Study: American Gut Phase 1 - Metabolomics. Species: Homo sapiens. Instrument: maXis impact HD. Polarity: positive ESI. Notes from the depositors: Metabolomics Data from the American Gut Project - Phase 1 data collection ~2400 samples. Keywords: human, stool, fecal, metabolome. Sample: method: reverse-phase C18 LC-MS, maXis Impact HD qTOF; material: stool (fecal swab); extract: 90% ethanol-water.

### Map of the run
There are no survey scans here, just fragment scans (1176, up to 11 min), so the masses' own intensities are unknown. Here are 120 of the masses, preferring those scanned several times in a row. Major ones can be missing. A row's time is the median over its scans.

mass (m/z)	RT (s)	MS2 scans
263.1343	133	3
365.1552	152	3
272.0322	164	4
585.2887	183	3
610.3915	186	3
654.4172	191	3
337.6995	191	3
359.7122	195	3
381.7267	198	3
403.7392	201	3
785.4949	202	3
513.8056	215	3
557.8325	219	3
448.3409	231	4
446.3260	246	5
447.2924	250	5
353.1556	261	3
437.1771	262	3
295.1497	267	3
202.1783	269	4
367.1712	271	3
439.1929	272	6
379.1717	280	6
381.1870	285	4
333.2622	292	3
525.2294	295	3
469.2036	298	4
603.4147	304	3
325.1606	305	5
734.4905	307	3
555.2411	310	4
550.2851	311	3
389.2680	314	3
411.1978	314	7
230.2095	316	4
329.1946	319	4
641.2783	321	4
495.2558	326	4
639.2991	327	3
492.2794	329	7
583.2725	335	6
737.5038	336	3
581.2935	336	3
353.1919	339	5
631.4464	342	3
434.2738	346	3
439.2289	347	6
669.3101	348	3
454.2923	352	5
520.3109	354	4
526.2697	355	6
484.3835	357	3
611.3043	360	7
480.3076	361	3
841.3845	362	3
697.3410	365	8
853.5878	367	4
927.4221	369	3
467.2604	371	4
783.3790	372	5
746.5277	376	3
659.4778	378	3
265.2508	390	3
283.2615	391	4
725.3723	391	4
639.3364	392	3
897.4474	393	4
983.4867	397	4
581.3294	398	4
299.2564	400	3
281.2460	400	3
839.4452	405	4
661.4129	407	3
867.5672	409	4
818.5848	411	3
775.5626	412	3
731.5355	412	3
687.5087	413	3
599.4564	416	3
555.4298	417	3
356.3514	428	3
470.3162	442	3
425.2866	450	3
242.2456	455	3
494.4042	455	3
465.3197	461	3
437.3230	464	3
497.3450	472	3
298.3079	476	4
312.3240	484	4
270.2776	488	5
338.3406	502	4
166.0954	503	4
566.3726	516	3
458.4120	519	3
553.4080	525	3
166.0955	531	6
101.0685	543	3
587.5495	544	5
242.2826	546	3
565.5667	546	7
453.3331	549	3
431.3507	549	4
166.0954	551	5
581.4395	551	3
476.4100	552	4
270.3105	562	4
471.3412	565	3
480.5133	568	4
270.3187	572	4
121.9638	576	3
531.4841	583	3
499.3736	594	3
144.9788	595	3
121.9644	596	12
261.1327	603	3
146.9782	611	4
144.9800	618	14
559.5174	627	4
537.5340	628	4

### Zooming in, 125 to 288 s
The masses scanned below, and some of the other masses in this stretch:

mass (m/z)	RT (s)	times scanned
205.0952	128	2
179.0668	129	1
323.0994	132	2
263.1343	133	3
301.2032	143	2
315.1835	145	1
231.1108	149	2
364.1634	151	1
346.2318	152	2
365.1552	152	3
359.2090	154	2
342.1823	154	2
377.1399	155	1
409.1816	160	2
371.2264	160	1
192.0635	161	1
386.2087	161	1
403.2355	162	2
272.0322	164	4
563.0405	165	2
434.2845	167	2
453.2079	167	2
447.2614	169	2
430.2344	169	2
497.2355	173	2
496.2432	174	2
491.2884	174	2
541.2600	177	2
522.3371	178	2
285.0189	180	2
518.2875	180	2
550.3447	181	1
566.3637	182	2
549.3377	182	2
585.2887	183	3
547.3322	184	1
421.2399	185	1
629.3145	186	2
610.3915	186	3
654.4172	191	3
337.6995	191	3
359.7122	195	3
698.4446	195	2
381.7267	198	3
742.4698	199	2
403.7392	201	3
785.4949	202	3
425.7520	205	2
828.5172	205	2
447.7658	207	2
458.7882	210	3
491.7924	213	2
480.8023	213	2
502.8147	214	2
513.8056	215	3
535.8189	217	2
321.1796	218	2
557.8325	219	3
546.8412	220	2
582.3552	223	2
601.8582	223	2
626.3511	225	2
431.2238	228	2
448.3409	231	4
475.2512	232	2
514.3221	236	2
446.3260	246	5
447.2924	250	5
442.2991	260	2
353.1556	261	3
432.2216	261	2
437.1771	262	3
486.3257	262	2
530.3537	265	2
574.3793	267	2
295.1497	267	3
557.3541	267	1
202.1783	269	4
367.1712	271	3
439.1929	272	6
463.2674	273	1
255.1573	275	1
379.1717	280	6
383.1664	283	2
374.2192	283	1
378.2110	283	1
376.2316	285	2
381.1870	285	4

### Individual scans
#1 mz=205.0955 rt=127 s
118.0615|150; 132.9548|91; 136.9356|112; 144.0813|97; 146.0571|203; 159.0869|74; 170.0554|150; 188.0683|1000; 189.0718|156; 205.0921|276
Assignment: Mass differences fit NH3 to 188.0683. Ranked ion formulas (unconfirmed): C9H12F3N2+ 0.26.

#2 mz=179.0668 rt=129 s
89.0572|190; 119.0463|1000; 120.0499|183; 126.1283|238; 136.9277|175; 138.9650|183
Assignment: Tentative composition C8H12NaO3+. A better scan would help confirm this.
Fragment ions: m/z 119.0463 C6H8NaO+ (C2H4O2 lost)

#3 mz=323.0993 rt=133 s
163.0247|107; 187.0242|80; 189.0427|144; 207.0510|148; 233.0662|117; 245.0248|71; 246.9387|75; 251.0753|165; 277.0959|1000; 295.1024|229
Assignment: Tentative composition C16H16N2NaO4+.
Fragment ions: m/z 163.0247 C6H6NNaO3+• | m/z 189.0427 C11H6N2Na+ | m/z 233.0662 C10H12NNaO4+• | m/z 277.0959 C15H14N2NaO2+ (CH2O2 lost)

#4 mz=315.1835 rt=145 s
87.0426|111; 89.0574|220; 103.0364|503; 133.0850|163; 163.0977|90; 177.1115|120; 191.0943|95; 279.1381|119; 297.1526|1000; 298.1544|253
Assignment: Reads as magnesium adduct ion (MgC15H31O3S+).

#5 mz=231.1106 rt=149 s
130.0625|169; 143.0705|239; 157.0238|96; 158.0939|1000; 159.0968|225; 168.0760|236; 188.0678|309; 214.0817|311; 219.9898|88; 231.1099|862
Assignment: Tentative composition C11H16N2NaO2+. A better scan would help confirm this.
Fragment ions: m/z 130.0625 C7H9NNa+ | m/z 143.0705 C8H10NNa+• | m/z 158.0939 C9H13NNa+ (C2H3NO2 lost) | m/z 188.0678 C9H11NNaO2+ (C2H5N lost) | m/z 231.1099 precursor

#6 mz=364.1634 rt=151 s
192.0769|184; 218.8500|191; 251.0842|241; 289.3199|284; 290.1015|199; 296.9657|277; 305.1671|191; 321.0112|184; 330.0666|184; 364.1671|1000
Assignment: Tentative composition C21H22N3O3+. A better scan would help confirm this.

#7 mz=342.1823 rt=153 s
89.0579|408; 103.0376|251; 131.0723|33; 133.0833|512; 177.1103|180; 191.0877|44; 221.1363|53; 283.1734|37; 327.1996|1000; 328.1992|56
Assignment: Reads as magnesium adduct ion (MgC18H28N3S+).

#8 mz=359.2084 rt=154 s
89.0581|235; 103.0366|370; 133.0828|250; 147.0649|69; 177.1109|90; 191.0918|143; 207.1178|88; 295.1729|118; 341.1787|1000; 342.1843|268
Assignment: Reads as magnesium adduct ion (MgC17H35O4S+).

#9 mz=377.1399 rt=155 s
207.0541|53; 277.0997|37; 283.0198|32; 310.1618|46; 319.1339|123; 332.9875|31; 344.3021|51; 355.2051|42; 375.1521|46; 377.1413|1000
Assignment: Tentative composition C14H26NaO10+. A better scan would help confirm this.

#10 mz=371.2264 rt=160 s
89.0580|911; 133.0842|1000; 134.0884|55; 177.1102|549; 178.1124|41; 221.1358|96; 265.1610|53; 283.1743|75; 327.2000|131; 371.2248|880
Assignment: The ion is C16H35O9+. A better scan would help confirm this. Some main peaks are unassigned, so the spectrum may be mixed.

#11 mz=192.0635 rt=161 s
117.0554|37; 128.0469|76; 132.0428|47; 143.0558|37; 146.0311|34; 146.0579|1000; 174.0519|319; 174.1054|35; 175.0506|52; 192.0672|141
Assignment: Mass differences fit H2O to 174.0519, CH2O2 to 146.0579. Ranked ion formulas (unconfirmed): C8H11NNaO3+ 0.12.

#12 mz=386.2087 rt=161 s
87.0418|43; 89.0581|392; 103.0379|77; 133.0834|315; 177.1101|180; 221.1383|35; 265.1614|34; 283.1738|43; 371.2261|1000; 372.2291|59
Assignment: Reads as magnesium adduct ion (MgC13H34N2O9+). A better scan would help confirm this.

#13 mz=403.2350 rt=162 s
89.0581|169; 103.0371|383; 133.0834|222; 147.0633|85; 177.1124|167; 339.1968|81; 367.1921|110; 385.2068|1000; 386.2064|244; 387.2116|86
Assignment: Reads as magnesium adduct ion (MgC14H36N4O6Na+).

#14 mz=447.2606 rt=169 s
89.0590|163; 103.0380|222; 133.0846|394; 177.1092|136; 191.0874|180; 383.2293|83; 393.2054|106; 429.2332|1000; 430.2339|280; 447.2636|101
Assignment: Small ions: 103.0380 C4H7O3+, 89.0590 C4H9O2+. Commonly read as 89.0590 (polyethylene glycol unit), though other structures fit.

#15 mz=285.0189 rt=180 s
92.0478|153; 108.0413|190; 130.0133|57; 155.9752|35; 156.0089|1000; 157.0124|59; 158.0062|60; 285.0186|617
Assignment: Likely Sulfachloropyridazine, Nc1ccc(S(=O)(=O)Nc2ccc(Cl)nn2)cc1 (C10H9ClN4O2S, [M+H]+).
Candidates for C10H9ClN4O2S [M+H]+, with the chance of each: Sulfachloropyridazine, Nc1ccc(S(=O)(=O)Nc2ccc(Cl)nn2)cc1, p=88% | Sulfaclozine, Nc1ccc(S(=O)(=O)Nc2cncc(Cl)n2)cc1, p=4% | not listed, p=8%

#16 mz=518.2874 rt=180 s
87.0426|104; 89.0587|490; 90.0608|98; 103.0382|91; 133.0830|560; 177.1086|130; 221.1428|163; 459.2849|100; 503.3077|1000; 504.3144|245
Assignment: Small ions: 103.0382 C4H7O3+, 89.0587 C4H9O2+. Commonly read as 89.0587 (polyethylene glycol unit), though other structures fit.

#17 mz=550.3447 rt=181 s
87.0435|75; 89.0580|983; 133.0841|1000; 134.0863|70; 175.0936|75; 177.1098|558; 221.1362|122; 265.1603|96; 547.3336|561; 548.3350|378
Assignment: Tentative composition C23H52NO13+. A better scan would help confirm this. Some main peaks are unassigned, so the spectrum may be mixed.

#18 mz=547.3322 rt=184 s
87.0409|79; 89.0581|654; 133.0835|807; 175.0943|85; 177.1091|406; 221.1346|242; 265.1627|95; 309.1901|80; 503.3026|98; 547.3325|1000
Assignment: Tentative composition C24H51O13+. A better scan would help confirm this. Some main peaks are unassigned, so the spectrum may be mixed.

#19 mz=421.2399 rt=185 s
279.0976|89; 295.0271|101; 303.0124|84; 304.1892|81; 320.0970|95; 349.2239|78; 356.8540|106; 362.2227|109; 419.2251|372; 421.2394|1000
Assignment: Tentative composition C25H30FN4O+.

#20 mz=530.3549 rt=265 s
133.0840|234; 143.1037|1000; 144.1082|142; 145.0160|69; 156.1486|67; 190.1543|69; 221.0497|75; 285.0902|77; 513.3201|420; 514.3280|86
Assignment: The ion is C24H52NO11+. A better scan would help confirm this. Some main peaks are unassigned, so the spectrum may be mixed.

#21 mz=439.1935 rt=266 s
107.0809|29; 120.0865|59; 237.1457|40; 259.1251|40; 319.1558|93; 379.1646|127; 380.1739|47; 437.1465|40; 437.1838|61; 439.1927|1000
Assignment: Tentative composition C20H32NaO9+.

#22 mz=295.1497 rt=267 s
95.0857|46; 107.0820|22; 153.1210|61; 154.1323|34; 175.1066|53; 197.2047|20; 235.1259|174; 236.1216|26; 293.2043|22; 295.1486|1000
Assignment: Small ions: 95.0857 C7H11+.

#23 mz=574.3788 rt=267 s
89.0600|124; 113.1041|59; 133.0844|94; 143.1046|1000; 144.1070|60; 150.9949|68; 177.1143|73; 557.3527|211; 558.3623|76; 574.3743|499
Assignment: The ion is C26H56NO12+. A better scan would help confirm this. Some main peaks are unassigned, so the spectrum may be mixed.

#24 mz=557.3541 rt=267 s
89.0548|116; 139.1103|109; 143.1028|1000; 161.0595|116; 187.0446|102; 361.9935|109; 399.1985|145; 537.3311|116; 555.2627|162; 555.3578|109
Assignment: The ion is C26H53O12+. A better scan would help confirm this. Some main peaks are unassigned, so the spectrum may be mixed.

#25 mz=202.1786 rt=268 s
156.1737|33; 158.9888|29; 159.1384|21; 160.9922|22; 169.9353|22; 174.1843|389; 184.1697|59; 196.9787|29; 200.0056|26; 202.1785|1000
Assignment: Mass differences fit CO to 174.1843. Small ions: 174.1843 C10H24NO+, 156.1737 C10H22N+.

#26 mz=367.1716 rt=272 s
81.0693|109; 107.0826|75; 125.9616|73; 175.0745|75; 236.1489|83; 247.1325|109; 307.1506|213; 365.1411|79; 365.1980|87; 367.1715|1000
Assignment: Tentative composition C17H28NaO7+. A better scan would help confirm this.

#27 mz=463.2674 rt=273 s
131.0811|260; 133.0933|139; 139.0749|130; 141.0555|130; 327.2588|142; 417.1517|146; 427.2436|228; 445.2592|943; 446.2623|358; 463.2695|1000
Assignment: Mass differences fit 2 H2O to 427.2436. Small ions: 131.0811 C5H11N2O2+. Ranked ion formulas (unconfirmed): C25H36N4NaO3+ 0.09.

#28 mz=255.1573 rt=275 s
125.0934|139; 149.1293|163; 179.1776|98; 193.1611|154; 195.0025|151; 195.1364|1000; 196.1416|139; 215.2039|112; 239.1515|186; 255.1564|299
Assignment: Tentative composition C12H24NaO4+.
Fragment ions: m/z 125.0934 C6H14NaO+ | m/z 195.1364 C10H20NaO2+ (C2H4O2 lost) | m/z 255.1564 precursor

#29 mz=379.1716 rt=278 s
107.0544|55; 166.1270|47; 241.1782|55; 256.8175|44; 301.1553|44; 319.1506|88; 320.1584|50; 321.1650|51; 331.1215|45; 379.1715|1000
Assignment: Tentative composition C18H28NaO7+. A better scan would help confirm this.

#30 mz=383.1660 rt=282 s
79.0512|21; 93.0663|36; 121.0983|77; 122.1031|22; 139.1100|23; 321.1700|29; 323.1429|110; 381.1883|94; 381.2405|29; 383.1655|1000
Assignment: Tentative composition C17H28NaO8+. A better scan would help confirm this.

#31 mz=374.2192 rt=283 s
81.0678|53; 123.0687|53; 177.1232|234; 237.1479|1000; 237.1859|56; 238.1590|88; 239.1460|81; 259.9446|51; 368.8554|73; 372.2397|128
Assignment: Tentative composition C18H32NO7+. A better scan would help confirm this.
Fragment ions: m/z 237.1479 C14H21O3+ | m/z 237.1859 C15H25O2+ | m/z 238.1590 C17H20N+

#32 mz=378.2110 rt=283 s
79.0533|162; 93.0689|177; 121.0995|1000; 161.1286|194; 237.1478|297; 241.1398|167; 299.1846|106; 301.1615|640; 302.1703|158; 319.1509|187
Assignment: The ion is C17H32NO8+. A better scan would help confirm this. Some main peaks are unassigned, so the spectrum may be mixed.

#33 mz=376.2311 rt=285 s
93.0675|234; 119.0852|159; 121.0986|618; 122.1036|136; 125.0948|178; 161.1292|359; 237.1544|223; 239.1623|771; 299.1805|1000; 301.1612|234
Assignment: The ion is C18H34NO7+. A better scan would help confirm this. Some main peaks are unassigned, so the spectrum may be mixed.

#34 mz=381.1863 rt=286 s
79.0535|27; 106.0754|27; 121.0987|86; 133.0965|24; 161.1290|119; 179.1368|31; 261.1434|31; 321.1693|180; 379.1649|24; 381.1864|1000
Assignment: Likely formula C18H30O7 ([M+Na]+, ion C18H30NaO7+). A better scan would help confirm this.
Fragment ions: m/z 79.0535 C6H7+ | m/z 321.1693 C18H25O5+ | m/z 381.1864 precursor

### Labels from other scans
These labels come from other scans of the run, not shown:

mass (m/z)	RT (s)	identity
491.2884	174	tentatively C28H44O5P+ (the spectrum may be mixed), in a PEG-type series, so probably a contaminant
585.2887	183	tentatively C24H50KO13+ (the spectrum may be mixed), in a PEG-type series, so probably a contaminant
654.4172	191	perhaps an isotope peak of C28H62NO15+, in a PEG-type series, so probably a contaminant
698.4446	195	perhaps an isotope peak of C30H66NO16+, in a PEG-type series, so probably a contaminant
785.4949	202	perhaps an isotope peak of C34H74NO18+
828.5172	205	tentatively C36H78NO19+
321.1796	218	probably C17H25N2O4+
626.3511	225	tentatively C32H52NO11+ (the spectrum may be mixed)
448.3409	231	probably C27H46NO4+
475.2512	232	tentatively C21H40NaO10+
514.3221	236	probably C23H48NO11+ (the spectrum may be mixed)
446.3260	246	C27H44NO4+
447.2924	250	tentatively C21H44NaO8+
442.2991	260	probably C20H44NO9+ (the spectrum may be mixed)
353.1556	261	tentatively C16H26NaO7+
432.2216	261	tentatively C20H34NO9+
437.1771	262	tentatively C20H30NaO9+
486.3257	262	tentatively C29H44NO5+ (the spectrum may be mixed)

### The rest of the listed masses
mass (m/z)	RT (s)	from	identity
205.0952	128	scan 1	no label
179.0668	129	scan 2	tentatively C8H12NaO3+
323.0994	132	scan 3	tentatively C16H16N2NaO4+
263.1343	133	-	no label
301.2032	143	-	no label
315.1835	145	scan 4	probably a magnesium adduct ion, in a PEG-type series, so probably a contaminant
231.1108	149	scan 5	tentatively C11H16N2NaO2+
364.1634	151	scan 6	tentatively C21H22N3O3+
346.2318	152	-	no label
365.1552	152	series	likely a PEG-type polymer or detergent, one of a series with steps of C2H4O
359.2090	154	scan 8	probably a magnesium adduct ion, in a PEG-type series, so probably a contaminant
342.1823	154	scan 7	probably a magnesium adduct ion, in a PEG-type series, so probably a contaminant
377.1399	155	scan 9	tentatively C14H26NaO10+
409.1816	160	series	likely a PEG-type polymer or detergent, one of a series with steps of C2H4O
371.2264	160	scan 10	probably C16H35O9+ (the spectrum may be mixed)
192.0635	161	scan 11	no label
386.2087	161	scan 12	probably a magnesium adduct ion, in a PEG-type series, so probably a contaminant
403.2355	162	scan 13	probably a magnesium adduct ion, in a PEG-type series, so probably a contaminant
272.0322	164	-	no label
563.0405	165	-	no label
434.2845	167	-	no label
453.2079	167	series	likely a PEG-type polymer or detergent, one of a series with steps of C2H4O
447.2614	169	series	likely a PEG-type polymer or detergent, one of a series with steps of C2H4O
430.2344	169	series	likely a PEG-type polymer or detergent, one of a series with steps of C2H4O
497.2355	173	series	likely a PEG-type polymer or detergent, one of a series with steps of C2H4O
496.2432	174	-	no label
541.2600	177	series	likely a PEG-type polymer or detergent, one of a series with steps of C2H4O
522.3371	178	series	likely a PEG-type polymer or detergent, one of a series with steps of C2H4O
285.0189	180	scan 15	likely Sulfachloropyridazine, C10H9ClN4O2S [M+H]+, often an added standard
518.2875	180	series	likely a PEG-type polymer or detergent, one of a series with steps of C2H4O
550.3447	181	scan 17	tentatively C23H52NO13+ (the spectrum may be mixed)
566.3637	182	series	likely a PEG-type polymer or detergent, one of a series with steps of C2H4O
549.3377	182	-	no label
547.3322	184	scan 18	tentatively C24H51O13+ (the spectrum may be mixed)
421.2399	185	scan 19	tentatively C25H30FN4O+
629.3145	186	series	likely a PEG-type polymer or detergent, one of a series with steps of C2H4O
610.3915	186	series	likely a PEG-type polymer or detergent, one of a series with steps of C2H4O
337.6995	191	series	likely a PEG-type polymer or detergent, one of a series with steps of C2H4O
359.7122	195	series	likely a PEG-type polymer or detergent, one of a series with steps of C2H4O
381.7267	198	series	likely a PEG-type polymer or detergent, one of a series with steps of C2H4O
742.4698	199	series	likely a PEG-type polymer or detergent, one of a series with steps of C2H4O
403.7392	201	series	likely a PEG-type polymer or detergent, one of a series with steps of C2H4O
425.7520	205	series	likely a PEG-type polymer or detergent, one of a series with steps of C2H4O
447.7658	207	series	likely a PEG-type polymer or detergent, one of a series with steps of C2H4O
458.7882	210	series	likely a PEG-type polymer or detergent, one of a series with steps of C2H4O
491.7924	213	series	likely a PEG-type polymer or detergent, one of a series with steps of C2H4O
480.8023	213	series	likely a PEG-type polymer or detergent, one of a series with steps of C2H4O
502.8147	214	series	likely a PEG-type polymer or detergent, one of a series with steps of C2H4O
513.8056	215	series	likely a PEG-type polymer or detergent, one of a series with steps of C2H4O
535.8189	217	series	likely a PEG-type polymer or detergent, one of a series with steps of C2H4O
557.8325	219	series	likely a PEG-type polymer or detergent, one of a series with steps of C2H4O
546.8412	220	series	likely a PEG-type polymer or detergent, one of a series with steps of C2H4O
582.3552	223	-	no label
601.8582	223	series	likely a PEG-type polymer or detergent, one of a series with steps of C2H4O
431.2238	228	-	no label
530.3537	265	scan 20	probably C24H52NO11+ (the spectrum may be mixed)
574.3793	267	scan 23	probably C26H56NO12+ (the spectrum may be mixed)
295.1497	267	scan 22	no label
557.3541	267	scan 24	probably C26H53O12+ (the spectrum may be mixed)
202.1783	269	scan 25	no label
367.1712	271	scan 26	tentatively C17H28NaO7+
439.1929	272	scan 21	tentatively C20H32NaO9+
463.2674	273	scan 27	no label
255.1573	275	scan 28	tentatively C12H24NaO4+
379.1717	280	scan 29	tentatively C18H28NaO7+
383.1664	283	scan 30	tentatively C17H28NaO8+
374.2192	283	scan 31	tentatively C18H32NO7+
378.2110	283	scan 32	probably C17H32NO8+ (the spectrum may be mixed)
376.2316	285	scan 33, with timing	probably [M+NH4]+ of the molecule that gives 381.1870 (C18H30O7)
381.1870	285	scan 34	probably C18H30O7 [M+Na]+

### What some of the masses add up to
- At 285 s, 2 masses probably come from one molecule, C18H30O7: 381.1870 [M+Na]+ and 376.2316 [M+NH4]+.